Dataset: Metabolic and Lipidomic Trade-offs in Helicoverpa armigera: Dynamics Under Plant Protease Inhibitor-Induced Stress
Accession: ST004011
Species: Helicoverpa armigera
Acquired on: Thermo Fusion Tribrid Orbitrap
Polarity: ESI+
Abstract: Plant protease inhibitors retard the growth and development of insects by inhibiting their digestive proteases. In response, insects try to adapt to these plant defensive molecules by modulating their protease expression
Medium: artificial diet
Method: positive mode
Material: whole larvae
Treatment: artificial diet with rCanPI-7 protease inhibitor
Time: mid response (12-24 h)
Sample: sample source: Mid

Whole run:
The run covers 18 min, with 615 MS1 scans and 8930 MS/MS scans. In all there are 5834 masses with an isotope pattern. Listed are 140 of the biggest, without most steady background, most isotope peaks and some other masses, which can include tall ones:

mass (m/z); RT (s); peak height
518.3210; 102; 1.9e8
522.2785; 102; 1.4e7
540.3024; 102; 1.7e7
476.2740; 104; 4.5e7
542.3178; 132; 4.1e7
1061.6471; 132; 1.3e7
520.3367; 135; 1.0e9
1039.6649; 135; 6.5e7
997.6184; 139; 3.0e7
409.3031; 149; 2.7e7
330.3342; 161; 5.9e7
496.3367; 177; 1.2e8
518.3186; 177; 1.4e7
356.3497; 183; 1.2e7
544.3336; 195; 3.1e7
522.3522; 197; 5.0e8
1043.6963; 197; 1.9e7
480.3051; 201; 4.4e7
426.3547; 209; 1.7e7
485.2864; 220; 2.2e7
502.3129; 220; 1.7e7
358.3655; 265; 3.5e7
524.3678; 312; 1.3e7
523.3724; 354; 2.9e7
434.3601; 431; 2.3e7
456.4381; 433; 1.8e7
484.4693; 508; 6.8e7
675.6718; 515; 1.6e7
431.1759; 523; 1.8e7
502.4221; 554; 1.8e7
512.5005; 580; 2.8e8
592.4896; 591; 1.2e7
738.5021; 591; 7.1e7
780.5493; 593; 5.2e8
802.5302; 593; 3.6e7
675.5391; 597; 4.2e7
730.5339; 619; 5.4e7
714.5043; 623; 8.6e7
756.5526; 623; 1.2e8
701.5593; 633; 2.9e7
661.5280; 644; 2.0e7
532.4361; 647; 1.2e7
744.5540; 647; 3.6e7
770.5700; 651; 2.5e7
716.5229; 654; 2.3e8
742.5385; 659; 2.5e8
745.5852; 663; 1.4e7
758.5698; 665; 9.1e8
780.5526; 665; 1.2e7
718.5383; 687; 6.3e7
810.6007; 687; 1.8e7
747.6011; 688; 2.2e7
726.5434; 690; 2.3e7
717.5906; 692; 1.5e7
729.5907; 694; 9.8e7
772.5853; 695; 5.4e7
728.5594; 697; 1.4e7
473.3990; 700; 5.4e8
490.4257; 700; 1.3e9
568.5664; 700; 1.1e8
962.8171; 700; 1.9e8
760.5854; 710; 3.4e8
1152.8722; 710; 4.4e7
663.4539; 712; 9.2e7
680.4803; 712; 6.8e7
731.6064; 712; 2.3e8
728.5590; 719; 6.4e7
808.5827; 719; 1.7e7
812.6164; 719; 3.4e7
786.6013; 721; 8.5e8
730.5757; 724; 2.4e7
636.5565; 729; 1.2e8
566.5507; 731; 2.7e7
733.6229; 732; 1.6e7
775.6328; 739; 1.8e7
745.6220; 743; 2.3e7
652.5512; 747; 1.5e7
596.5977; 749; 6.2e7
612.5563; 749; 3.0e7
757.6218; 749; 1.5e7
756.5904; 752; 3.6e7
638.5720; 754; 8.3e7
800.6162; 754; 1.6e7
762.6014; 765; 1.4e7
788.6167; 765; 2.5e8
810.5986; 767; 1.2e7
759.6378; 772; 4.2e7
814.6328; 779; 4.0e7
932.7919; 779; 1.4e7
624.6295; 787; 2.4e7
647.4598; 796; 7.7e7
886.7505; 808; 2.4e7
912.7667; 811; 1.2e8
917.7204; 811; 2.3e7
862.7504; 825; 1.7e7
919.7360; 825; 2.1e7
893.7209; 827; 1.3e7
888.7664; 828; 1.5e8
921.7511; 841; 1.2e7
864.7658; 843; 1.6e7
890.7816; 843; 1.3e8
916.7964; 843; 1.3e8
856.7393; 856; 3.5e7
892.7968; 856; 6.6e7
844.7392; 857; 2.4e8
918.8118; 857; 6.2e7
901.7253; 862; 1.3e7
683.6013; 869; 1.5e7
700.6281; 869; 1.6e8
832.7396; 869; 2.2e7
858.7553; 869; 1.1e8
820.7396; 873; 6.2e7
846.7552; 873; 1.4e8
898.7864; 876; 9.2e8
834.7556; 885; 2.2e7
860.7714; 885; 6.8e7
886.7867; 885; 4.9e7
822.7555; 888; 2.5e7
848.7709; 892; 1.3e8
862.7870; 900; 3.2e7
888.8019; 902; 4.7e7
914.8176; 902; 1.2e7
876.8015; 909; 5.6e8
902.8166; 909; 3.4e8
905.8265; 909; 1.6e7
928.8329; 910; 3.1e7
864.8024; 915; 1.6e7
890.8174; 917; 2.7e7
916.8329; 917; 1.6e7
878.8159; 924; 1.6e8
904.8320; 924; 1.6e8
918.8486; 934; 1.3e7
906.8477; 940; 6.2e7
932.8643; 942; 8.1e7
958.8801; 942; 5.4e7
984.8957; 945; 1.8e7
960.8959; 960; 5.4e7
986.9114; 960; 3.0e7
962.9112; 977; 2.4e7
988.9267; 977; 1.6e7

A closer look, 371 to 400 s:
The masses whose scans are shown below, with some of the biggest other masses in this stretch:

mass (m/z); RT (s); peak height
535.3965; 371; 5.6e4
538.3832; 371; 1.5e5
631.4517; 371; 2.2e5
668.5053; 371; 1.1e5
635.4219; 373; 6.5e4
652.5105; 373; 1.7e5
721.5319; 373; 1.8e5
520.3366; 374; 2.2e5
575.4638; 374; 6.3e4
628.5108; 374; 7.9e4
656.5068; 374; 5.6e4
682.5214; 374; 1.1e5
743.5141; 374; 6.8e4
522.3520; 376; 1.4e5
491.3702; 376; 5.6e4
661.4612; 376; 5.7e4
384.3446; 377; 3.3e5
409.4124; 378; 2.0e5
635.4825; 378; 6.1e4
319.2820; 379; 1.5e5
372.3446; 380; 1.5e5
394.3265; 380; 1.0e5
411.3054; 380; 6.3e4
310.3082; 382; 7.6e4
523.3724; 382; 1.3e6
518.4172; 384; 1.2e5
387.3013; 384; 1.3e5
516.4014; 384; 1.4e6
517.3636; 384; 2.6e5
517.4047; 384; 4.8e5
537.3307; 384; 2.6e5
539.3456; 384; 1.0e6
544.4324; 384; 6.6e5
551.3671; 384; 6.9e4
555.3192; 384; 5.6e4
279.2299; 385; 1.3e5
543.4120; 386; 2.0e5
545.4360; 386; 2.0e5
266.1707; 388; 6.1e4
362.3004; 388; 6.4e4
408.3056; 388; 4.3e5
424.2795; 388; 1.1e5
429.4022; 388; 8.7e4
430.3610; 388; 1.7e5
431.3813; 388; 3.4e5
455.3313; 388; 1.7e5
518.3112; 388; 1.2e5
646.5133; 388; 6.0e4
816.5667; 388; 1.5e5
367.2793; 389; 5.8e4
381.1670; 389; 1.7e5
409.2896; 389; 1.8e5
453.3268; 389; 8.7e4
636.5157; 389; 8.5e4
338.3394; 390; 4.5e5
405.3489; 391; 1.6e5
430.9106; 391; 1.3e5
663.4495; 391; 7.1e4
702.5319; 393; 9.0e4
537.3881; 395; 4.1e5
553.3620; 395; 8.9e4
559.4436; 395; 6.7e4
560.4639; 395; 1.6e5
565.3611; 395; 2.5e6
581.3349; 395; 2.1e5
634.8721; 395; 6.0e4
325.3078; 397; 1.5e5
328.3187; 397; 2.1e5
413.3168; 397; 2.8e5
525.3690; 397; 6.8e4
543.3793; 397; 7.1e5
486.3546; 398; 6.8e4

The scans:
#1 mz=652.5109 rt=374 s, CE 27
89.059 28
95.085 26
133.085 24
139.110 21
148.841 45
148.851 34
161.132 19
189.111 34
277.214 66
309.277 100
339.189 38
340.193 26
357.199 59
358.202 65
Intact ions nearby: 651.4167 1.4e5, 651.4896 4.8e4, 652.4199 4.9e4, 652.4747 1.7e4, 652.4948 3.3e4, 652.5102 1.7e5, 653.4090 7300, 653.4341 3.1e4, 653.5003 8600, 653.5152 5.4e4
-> Low-mass fragments fit 161.132 C12H17+, 95.085 C7H11+, 89.059 C4H9O2+. Possible markers: 89.059 (polyethylene glycol unit).

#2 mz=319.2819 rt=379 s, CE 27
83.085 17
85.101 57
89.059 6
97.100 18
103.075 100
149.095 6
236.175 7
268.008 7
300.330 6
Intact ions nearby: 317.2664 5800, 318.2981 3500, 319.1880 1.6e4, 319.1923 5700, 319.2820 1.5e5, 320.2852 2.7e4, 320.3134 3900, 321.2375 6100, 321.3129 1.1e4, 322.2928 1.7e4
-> C18H39O4+; most likely C18H38O4 as [M+H]+. No structure assigned. Confidence 0.95. Likely class: Organooxygen compounds.
Candidates for C18H38O4 [M+H]+, with the chance of each:
  1-[2-[2-(2-methoxyethoxy)ethoxy]ethoxy]undecane, CCCCCCCCCCCOCCOCCOCCOC: 11%
  something else: 89%
Peaks:
  83.085 C6H11+
  85.101 C6H13+
  97.100 C7H13+
  103.075 C5H11O2+

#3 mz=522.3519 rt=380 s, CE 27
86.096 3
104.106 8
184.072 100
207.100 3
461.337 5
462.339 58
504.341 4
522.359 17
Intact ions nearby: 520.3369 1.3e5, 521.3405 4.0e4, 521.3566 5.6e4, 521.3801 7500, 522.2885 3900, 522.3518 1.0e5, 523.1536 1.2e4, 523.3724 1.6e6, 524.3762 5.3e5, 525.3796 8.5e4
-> Composition C26H53NO7P+; not identified further. Confidence 0.99. Likely class: Glycerophospholipids.
Peaks:
  104.106 C5H14NO+
  184.072 C5H15NO4P+
  461.337 C25H50O5P+ (loss of CH3NO2)
  522.359 C26H53NO7P+ (precursor)

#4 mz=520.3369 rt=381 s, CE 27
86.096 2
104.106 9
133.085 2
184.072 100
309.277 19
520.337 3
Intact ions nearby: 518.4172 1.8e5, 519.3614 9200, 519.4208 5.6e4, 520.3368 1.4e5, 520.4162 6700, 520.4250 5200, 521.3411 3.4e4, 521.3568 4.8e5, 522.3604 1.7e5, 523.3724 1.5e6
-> Fragments are those of a lysophosphatidylcholine. Mass fits LPC 18:2, C26H50NO7P, as [M+H]+. Double-bond position and branching are not determined.
Peaks:
  104.106 C5H14NO+
  184.072 C5H15NO4P+
  309.277 C20H37O2+
  520.337 C26H51NO7P+ (precursor)

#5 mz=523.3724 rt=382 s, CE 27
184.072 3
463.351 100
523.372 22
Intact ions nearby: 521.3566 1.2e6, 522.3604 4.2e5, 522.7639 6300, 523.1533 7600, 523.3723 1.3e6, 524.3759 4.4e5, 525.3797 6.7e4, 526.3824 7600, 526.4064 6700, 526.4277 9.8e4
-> C32H52NaO4+; most likely C32H52O4 as [M+Na]+. No structure assigned. Confidence 0.94.
Peaks:
  463.351 C30H48NaO2+ (loss of C2H4O2)
  523.372 C32H52NaO4+ (precursor)

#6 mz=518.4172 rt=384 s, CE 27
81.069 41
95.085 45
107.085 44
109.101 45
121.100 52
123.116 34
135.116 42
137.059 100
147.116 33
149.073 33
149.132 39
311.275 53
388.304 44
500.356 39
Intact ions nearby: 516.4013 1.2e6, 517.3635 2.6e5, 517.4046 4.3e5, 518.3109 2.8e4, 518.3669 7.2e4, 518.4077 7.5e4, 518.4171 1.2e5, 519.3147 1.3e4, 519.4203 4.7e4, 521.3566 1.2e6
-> Composition C32H56NO4+; not identified further. Confidence 0.98.
Peaks:
  81.069 C6H9+
  95.085 C7H11+
  107.085 C8H11+
  109.101 C8H13+
  121.100 C9H13+
  123.116 C9H15+
  135.116 C10H15+
  137.059 C8H9O2+
  147.116 C11H15+
  149.132 C11H17+

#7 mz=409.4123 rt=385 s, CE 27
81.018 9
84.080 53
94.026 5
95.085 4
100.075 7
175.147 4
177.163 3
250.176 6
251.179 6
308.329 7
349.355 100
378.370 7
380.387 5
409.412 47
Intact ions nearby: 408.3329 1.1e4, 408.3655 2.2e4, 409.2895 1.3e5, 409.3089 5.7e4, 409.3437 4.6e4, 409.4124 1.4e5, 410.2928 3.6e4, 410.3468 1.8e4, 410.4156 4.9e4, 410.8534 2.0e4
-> Composition C26H53N2O+; not identified further. Confidence 0.95.
Peaks:
  84.080 C5H10N+
  100.075 C5H10NO+
  175.147 C13H19+
  308.329 C21H42N+
  349.355 C23H45N2+ (loss of C3H8O)
  378.370 C25H48NO+ (loss of CH5N)
  380.387 C25H50NO+ (loss of CH3N)
  409.412 C26H53N2O+ (precursor)

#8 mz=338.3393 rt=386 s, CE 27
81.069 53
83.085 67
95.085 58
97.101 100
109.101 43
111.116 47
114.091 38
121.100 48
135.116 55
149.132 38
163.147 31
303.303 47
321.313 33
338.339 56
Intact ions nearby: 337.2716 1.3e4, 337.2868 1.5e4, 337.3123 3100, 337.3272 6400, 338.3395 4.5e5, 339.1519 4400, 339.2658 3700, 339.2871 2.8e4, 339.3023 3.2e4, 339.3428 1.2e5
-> Composition C22H44NO+; not identified further. May be an in-source fragment. Confidence 1.00.
Peaks:
  81.069 C6H9+
  83.085 C6H11+
  95.085 C7H11+
  97.101 C7H13+
  109.101 C8H13+
  111.116 C8H15+
  114.091 C6H12NO+
  121.100 C9H13+
  135.116 C10H15+
  149.132 C11H17+
  163.147 C12H19+
  303.303 C22H39+ (loss of H2O + NH3)
  321.313 C22H41O+ (loss of NH3)
  338.339 C22H44NO+ (precursor)

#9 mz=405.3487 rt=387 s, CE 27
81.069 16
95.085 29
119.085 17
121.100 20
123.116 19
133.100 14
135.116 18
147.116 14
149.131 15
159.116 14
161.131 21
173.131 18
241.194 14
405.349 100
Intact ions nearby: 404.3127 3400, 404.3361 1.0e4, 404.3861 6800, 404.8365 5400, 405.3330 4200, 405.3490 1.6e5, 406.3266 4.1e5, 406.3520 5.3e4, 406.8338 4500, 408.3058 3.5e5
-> Composition C30H45+; not identified further. Confidence 0.98.
Candidates for C30H48O2 [M+H-2H2O]+, with the chance of each:
  Ganodermadiol, CC(=CCCC(C)C1CCC2(C)C3=CCC4C(C)(CCC(O)C4(C)C)C3=CCC12C)CO: 11%
  something else: 89%
Peaks:
  81.069 C6H9+
  95.085 C7H11+
  119.085 C9H11+
  121.100 C9H13+
  123.116 C9H15+
  133.100 C10H13+
  135.116 C10H15+
  147.116 C11H15+
  149.131 C11H17+
  159.116 C12H15+
  161.131 C12H17+
  173.131 C13H17+
  241.194 C18H25+
  405.349 C30H45+ (precursor)

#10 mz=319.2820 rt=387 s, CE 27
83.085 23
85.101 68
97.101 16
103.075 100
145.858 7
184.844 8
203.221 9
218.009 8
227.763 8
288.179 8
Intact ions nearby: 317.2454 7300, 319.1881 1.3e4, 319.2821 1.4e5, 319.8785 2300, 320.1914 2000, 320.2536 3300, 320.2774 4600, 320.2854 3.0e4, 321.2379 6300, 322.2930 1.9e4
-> C18H39O4+; most likely C18H38O4 as [M+H]+. No structure assigned. Confidence 0.94. Likely class: Organooxygen compounds.
Candidates for C18H38O4 [M+H]+, with the chance of each:
  1-[2-[2-(2-methoxyethoxy)ethoxy]ethoxy]undecane, CCCCCCCCCCCOCCOCCOCCOC: 11%
  something else: 89%
Peaks:
  83.085 C6H11+
  85.101 C6H13+
  97.101 C7H13+
  103.075 C5H11O2+

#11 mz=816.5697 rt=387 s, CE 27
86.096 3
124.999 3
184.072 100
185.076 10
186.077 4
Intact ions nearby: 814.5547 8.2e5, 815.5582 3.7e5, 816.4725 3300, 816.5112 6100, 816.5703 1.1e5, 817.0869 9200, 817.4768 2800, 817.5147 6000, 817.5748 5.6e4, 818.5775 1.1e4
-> Likely the lipid PC 36:3;O2 (C44H82NO10P, [M+H]+). Confidence 0.80.
Peaks:
  184.072 C5H15NO4P+

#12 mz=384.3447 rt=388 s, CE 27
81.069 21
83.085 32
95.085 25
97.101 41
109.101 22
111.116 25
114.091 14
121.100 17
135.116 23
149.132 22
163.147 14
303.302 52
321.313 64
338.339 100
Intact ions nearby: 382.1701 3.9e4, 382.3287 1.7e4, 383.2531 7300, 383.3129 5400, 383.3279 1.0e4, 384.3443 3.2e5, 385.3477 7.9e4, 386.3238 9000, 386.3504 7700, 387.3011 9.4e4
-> C23H46NO3+; most likely C23H45NO3 as [M+H]+. No structure assigned. Confidence 0.93.
Candidates for C23H45NO3 [M+H]+, with the chance of each:
  23-amino-23-oxotricosanoic acid, NC(=O)CCCCCCCCCCCCCCCCCCCCCC(=O)O: 13%
  something else: 87%
Peaks:
  81.069 C6H9+
  83.085 C6H11+
  95.085 C7H11+
  97.101 C7H13+
  109.101 C8H13+
  111.116 C8H15+
  114.091 C6H12NO+
  121.100 C9H13+
  135.116 C10H15+
  149.132 C11H17+
  163.147 C12H19+
  303.302 C22H39+
  321.313 C22H41O+ (loss of CH5NO2)
  338.339 C22H44NO+ (loss of CH2O2)

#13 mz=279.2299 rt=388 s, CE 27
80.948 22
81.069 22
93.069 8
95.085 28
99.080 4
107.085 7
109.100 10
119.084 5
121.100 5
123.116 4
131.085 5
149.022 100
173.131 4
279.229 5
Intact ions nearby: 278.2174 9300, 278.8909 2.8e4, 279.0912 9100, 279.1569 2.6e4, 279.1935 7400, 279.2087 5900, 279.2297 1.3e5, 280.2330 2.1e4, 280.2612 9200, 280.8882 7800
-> Composition C18H31O2+; not identified further. Some main peaks are unassigned, so the spectrum may be mixed.

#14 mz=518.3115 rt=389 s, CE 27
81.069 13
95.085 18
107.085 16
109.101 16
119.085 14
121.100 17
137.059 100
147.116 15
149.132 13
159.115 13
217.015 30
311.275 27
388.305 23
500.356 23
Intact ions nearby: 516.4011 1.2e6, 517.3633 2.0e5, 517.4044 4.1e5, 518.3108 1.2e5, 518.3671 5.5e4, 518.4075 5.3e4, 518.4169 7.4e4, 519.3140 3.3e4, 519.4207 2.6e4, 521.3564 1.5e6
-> Ion formula probably C26H48NO7S+. Confidence 0.69. The spectrum may be mixed.
Peaks:
  81.069 C6H9+
  95.085 C7H11+
  107.085 C8H11+
  109.101 C8H13+
  119.085 C9H11+
  121.100 C9H13+
  137.059 C8H9O2+
  147.116 C11H15+
  149.132 C11H17+
  159.115 C12H15+
  217.015 C8H9O5S+
  311.275 C20H39S+
  388.305 C21H42NO5+

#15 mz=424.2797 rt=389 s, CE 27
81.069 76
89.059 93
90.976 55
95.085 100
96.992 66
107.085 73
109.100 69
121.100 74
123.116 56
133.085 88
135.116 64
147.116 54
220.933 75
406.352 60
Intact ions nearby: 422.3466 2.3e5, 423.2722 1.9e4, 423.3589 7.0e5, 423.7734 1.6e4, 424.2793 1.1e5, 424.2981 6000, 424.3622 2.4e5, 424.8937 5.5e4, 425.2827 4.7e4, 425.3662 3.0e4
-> Low-mass fragments fit 147.116 C11H15+, 135.116 C10H15+, 123.116 C9H15+, 121.100 C9H13+, 109.100 C8H13+, 107.085 C8H11+, 95.085 C7H11+, 89.059 C4H9O2+, 81.069 C6H9+. Possible markers: 89.059 (polyethylene glycol unit). Formula candidates: C22H38N3O5+ 0.19. The spectrum may be mixed.

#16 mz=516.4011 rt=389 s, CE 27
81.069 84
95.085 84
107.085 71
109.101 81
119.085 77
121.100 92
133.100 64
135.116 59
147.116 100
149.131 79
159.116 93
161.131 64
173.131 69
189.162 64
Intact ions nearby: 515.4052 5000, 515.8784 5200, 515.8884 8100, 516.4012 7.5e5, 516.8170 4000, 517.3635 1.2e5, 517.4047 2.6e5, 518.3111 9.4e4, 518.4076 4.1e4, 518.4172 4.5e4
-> C32H54NO4+; most likely C32H50O4 as [M+NH4]+. No structure assigned. Confidence 0.92.
Peaks:
  81.069 C6H9+
  95.085 C7H11+
  107.085 C8H11+
  109.101 C8H13+
  119.085 C9H11+
  121.100 C9H13+
  133.100 C10H13+
  135.116 C10H15+
  147.116 C11H15+
  149.131 C11H17+
  159.116 C12H15+
  161.131 C12H17+
  173.131 C13H17+
  189.162 C14H21+

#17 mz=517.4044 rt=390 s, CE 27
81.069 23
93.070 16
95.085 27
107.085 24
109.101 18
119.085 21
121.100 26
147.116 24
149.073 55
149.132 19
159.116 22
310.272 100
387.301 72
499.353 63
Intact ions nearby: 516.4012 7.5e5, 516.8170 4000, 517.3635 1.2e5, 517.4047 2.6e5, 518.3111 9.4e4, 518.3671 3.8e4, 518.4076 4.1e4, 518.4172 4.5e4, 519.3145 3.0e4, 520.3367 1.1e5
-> Ion formula probably C32H54NO4+. The selected precursor is its M+1 isotope peak. Confidence 0.75.

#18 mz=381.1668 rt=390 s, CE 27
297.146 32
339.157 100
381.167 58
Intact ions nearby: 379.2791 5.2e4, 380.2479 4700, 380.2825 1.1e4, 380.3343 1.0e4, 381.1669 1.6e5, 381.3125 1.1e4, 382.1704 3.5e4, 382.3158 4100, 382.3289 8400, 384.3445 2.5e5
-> Ion formula probably C23H25O5+. A better scan would help confirm this. Confidence 0.69.
Peaks:
  297.146 C19H21O3+ (loss of C4H4O2)
  339.157 C21H23O4+ (loss of C2H2O)
  381.167 C23H25O5+ (precursor)

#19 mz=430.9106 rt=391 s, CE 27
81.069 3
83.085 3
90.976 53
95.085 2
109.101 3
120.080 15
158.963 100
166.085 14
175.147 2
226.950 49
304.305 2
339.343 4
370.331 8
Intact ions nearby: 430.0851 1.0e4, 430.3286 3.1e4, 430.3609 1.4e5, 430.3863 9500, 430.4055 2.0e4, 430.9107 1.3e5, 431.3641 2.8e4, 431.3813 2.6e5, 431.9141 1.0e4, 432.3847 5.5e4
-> Reads as salt cluster ion. Confidence 0.80. The spectrum may be mixed.

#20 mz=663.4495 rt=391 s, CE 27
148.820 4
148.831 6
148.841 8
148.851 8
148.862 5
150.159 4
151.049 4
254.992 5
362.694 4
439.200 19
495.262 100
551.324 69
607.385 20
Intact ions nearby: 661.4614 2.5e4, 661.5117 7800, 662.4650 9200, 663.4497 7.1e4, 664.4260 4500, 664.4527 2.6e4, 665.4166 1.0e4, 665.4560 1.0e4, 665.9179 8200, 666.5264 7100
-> [M+H]+ of C42H63O4P; probably Tris(2,4-di-tert-butylphenyl)phosphate, CC(C)(C)c1ccc(OP(=O)(Oc2ccc(C(C)(C)C)cc2C(C)(C)C)Oc2ccc(C(C)(C)C)cc2C(C)(C)C)c(C(C)(C)C)c1 or a near isomer. Confidence 0.74. Likely class: Organic phosphoric acids and derivatives.
Candidates for C42H63O4P [M+H]+, with the chance of each:
  Tris(2,4-di-tert-butylphenyl)phosphate, CC(C)(C)c1ccc(OP(=O)(Oc2ccc(C(C)(C)C)cc2C(C)(C)C)Oc2ccc(C(C)(C)C)cc2C(C)(C)C)c(C(C)(C)C)c1: 39%
  tris(3,5-ditert-butylphenyl) phosphate, CC(C)(C)c1cc(OP(=O)(Oc2cc(C(C)(C)C)cc(C(C)(C)C)c2)Oc2cc(C(C)(C)C)cc(C(C)(C)C)c2)cc(C(C)(C)C)c1: 4%
  something else: 57%
Peaks:
  439.200 C26H32O4P+
  495.262 C30H40O4P+
  551.324 C34H48O4P+
  607.385 C38H56O4P+ (loss of C4H8)

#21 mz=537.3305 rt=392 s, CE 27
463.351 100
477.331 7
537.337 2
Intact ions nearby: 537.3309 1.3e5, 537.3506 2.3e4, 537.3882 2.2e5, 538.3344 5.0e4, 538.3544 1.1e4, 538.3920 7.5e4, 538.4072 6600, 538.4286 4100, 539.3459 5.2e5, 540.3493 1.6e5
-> Comes out with scan 16, and the two masses fit one molecule, C32H50O4, as [M+NH4]+ there and [M+K]+ here. That would make the ion C32H50KO4+.
Peaks:
  463.351 C32H47O2+
  537.337 C32H50KO4+ (precursor)

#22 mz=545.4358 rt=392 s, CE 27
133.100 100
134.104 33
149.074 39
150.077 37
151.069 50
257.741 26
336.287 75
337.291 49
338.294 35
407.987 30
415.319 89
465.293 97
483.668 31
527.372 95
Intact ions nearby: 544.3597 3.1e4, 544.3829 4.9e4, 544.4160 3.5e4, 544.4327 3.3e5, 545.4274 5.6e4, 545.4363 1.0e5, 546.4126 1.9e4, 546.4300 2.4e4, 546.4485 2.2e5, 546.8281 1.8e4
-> Low-mass fragments fit 133.100 C10H13+.

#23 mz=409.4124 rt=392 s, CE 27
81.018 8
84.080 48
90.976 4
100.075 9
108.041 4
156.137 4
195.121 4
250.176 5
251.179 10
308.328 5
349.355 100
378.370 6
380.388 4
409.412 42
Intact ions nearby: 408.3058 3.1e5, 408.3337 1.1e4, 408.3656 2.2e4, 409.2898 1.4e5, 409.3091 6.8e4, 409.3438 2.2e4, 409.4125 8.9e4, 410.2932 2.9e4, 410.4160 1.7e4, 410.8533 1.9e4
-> Composition C26H53N2O+; not identified further. Confidence 0.95.
Peaks:
  84.080 C5H10N+
  100.075 C5H10NO+
  308.328 C21H42N+
  349.355 C23H45N2+ (loss of C3H8O)
  378.370 C25H48NO+ (loss of CH5N)
  409.412 C26H53N2O+ (precursor)

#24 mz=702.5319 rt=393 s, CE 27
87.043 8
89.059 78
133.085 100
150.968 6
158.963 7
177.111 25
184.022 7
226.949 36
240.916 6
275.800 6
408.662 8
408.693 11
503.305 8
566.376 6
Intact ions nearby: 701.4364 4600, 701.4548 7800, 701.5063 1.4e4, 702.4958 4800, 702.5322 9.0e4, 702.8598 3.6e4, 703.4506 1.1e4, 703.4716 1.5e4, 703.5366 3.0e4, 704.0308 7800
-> [M+NH4]+ of C35H72O12; a weak lead is CCCCCCCCCCCCCOCCOCCOCCOCCOCCOCCOCCOCCOCCOCCOCCO or something close to it. Confidence 0.51. Likely class: Organooxygen compounds.
Candidates for C35H72O12 [M+NH4]+, with the chance of each:
  CCCCCCCCCCCCCOCCOCCOCCOCCOCCOCCOCCOCCOCCOCCOCCO: 46%
  something else: 54%
Peaks:
  87.043 C4H7O2+
  89.059 C4H9O2+
  133.085 C6H13O3+
  177.111 C8H17O4+
  184.022 C7H6NO5+
  503.305 C22H47O12+

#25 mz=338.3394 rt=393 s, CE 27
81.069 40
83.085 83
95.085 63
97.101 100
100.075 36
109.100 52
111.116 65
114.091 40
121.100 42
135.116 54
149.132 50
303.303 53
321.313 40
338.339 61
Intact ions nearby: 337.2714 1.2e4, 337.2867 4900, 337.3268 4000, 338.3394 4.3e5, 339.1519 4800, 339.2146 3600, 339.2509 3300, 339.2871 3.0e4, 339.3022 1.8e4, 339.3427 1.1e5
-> Composition C22H44NO+; not identified further. Confidence 1.00. Likely class: Fatty Acyls. May be an in-source fragment.
Peaks:
  81.069 C6H9+
  83.085 C6H11+
  95.085 C7H11+
  97.101 C7H13+
  100.075 C5H10NO+
  109.100 C8H13+
  111.116 C8H15+
  114.091 C6H12NO+
  121.100 C9H13+
  135.116 C10H15+
  149.132 C11H17+
  303.303 C22H39+ (loss of H2O + NH3)
  321.313 C22H41O+ (loss of NH3)
  338.339 C22H44NO+ (precursor)

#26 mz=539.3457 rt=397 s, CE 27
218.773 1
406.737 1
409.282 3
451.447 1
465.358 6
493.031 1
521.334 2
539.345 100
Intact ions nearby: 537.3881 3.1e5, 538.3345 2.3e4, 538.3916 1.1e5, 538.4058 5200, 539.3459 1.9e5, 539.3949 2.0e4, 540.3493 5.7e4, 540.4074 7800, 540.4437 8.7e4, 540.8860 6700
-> Ion formula probably C32H52KO4+. Another ion of the same compound would help confirm this.

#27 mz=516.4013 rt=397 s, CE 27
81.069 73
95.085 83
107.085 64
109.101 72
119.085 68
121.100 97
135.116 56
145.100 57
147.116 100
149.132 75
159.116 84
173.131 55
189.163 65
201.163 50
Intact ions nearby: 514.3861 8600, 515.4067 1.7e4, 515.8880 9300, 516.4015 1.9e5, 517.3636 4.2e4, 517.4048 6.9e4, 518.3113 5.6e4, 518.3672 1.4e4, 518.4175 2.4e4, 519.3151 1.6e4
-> C32H54NO4+; most likely C32H50O4 as [M+NH4]+. No structure assigned. Confidence 0.92.
Peaks:
  81.069 C6H9+
  95.085 C7H11+
  107.085 C8H11+
  109.101 C8H13+
  119.085 C9H11+
  121.100 C9H13+
  135.116 C10H15+
  145.100 C11H13+
  147.116 C11H15+
  149.132 C11H17+
  159.116 C12H15+
  173.131 C13H17+
  189.163 C14H21+
  201.163 C15H21+

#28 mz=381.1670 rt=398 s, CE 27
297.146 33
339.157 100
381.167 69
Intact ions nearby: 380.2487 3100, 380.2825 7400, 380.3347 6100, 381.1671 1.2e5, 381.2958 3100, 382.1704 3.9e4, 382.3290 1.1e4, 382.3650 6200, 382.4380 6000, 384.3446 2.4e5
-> Ion formula probably C23H25O5+. A better scan would help confirm this. Confidence 0.69.
Peaks:
  297.146 C19H21O3+ (loss of C4H4O2)
  339.157 C21H23O4+ (loss of C2H2O)
  381.167 C23H25O5+ (precursor)

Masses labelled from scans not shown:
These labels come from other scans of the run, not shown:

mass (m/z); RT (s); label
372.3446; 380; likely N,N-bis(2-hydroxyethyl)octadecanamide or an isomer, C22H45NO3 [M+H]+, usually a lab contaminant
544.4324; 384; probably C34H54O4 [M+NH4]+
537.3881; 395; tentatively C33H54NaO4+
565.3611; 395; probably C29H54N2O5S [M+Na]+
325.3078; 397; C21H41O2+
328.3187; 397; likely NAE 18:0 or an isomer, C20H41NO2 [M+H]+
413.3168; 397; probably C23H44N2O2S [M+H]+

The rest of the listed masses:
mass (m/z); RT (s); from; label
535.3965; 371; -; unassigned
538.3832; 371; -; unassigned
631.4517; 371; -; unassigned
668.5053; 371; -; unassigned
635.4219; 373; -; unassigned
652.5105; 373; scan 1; unassigned
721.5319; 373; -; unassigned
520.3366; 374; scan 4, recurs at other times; LPC 18:2, C26H50NO7P [M+H]+ (perhaps background, or a peak's tail)
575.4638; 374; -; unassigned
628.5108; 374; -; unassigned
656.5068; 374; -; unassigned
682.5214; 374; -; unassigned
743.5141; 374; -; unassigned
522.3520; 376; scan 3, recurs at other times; C26H53NO7P+ (perhaps background, or a peak's tail)
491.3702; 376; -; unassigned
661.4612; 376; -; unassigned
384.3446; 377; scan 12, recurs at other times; probably C23H45NO3 [M+H]+ (perhaps background, or a peak's tail)
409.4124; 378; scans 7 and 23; C26H53N2O+
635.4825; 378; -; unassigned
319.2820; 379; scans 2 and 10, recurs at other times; probably C18H38O4 [M+H]+ (perhaps background, or a peak's tail)
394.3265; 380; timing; probably [M+Na]+ of the molecule that gives 372.3446 (likely N,N-bis(2-hydroxyethyl)octadecanamide or an isomer), usually a lab contaminant
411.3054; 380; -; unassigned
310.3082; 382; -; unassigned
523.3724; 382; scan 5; probably C32H52O4 [M+Na]+
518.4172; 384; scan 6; C32H56NO4+
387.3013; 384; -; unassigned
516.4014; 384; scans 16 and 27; probably C32H50O4 [M+NH4]+
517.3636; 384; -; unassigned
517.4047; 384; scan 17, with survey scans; probably an isotope peak of 516.4014
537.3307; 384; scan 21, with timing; probably [M+K]+ of the molecule that gives 516.4014 (C32H50O4)
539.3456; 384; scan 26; tentatively C32H52KO4+
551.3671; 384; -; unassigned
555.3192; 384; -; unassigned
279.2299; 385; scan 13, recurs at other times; probably C18H31O2+ (the spectrum may be mixed) (perhaps background, or a peak's tail)
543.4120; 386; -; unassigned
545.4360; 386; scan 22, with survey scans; probably an isotope peak of 544.4324
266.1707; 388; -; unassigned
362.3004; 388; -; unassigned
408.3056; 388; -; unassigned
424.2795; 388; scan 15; unassigned
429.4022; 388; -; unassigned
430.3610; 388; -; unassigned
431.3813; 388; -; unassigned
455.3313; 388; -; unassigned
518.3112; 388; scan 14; tentatively C26H48NO7S+ (the spectrum may be mixed)
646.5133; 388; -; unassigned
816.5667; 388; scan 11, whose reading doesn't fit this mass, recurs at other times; unassigned (perhaps background, or a peak's tail)
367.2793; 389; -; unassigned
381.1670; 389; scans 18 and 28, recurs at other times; tentatively C23H25O5+ (perhaps background, or a peak's tail)
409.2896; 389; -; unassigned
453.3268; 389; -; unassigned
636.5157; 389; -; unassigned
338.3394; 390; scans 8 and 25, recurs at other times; C22H44NO+ (perhaps background, or a peak's tail)
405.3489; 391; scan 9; C30H45+
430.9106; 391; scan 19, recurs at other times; probably a salt cluster ion (perhaps background, or a peak's tail)
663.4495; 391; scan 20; likely Tris(2,4-di-tert-butylphenyl)phosphate or an isomer, C42H63O4P [M+H]+, usually a lab contaminant
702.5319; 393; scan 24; tentatively CCCCCCCCCCCCCOCCOCCOCCOCCOCCOCCOCCOCCOCCOCCOCCO or an isomer, C35H72O12 [M+NH4]+, usually a lab contaminant
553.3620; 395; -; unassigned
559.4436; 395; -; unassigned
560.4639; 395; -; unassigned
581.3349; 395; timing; probably [M+K]+ of the molecule that gives 565.3611 (C29H54N2O5S)
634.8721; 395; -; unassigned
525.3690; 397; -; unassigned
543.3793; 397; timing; probably [M+H]+ of the molecule that gives 565.3611 (C29H54N2O5S)
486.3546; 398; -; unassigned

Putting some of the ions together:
- At 380 s, 2 masses probably come from one molecule, likely N,N-bis(2-hydroxyethyl)octadecanamide or an isomer (C22H45NO3), usually a lab contaminant: 372.3446 [M+H]+ and 394.3265 [M+Na]+.
- At 384 s, 2 masses probably come from one molecule, C32H50O4: 516.4014 [M+NH4]+ and 537.3307 [M+K]+.
- At 395 s, 3 masses probably come from one molecule, C29H54N2O5S: 565.3611 [M+Na]+, 543.3793 [M+H]+ and 581.3349 [M+K]+.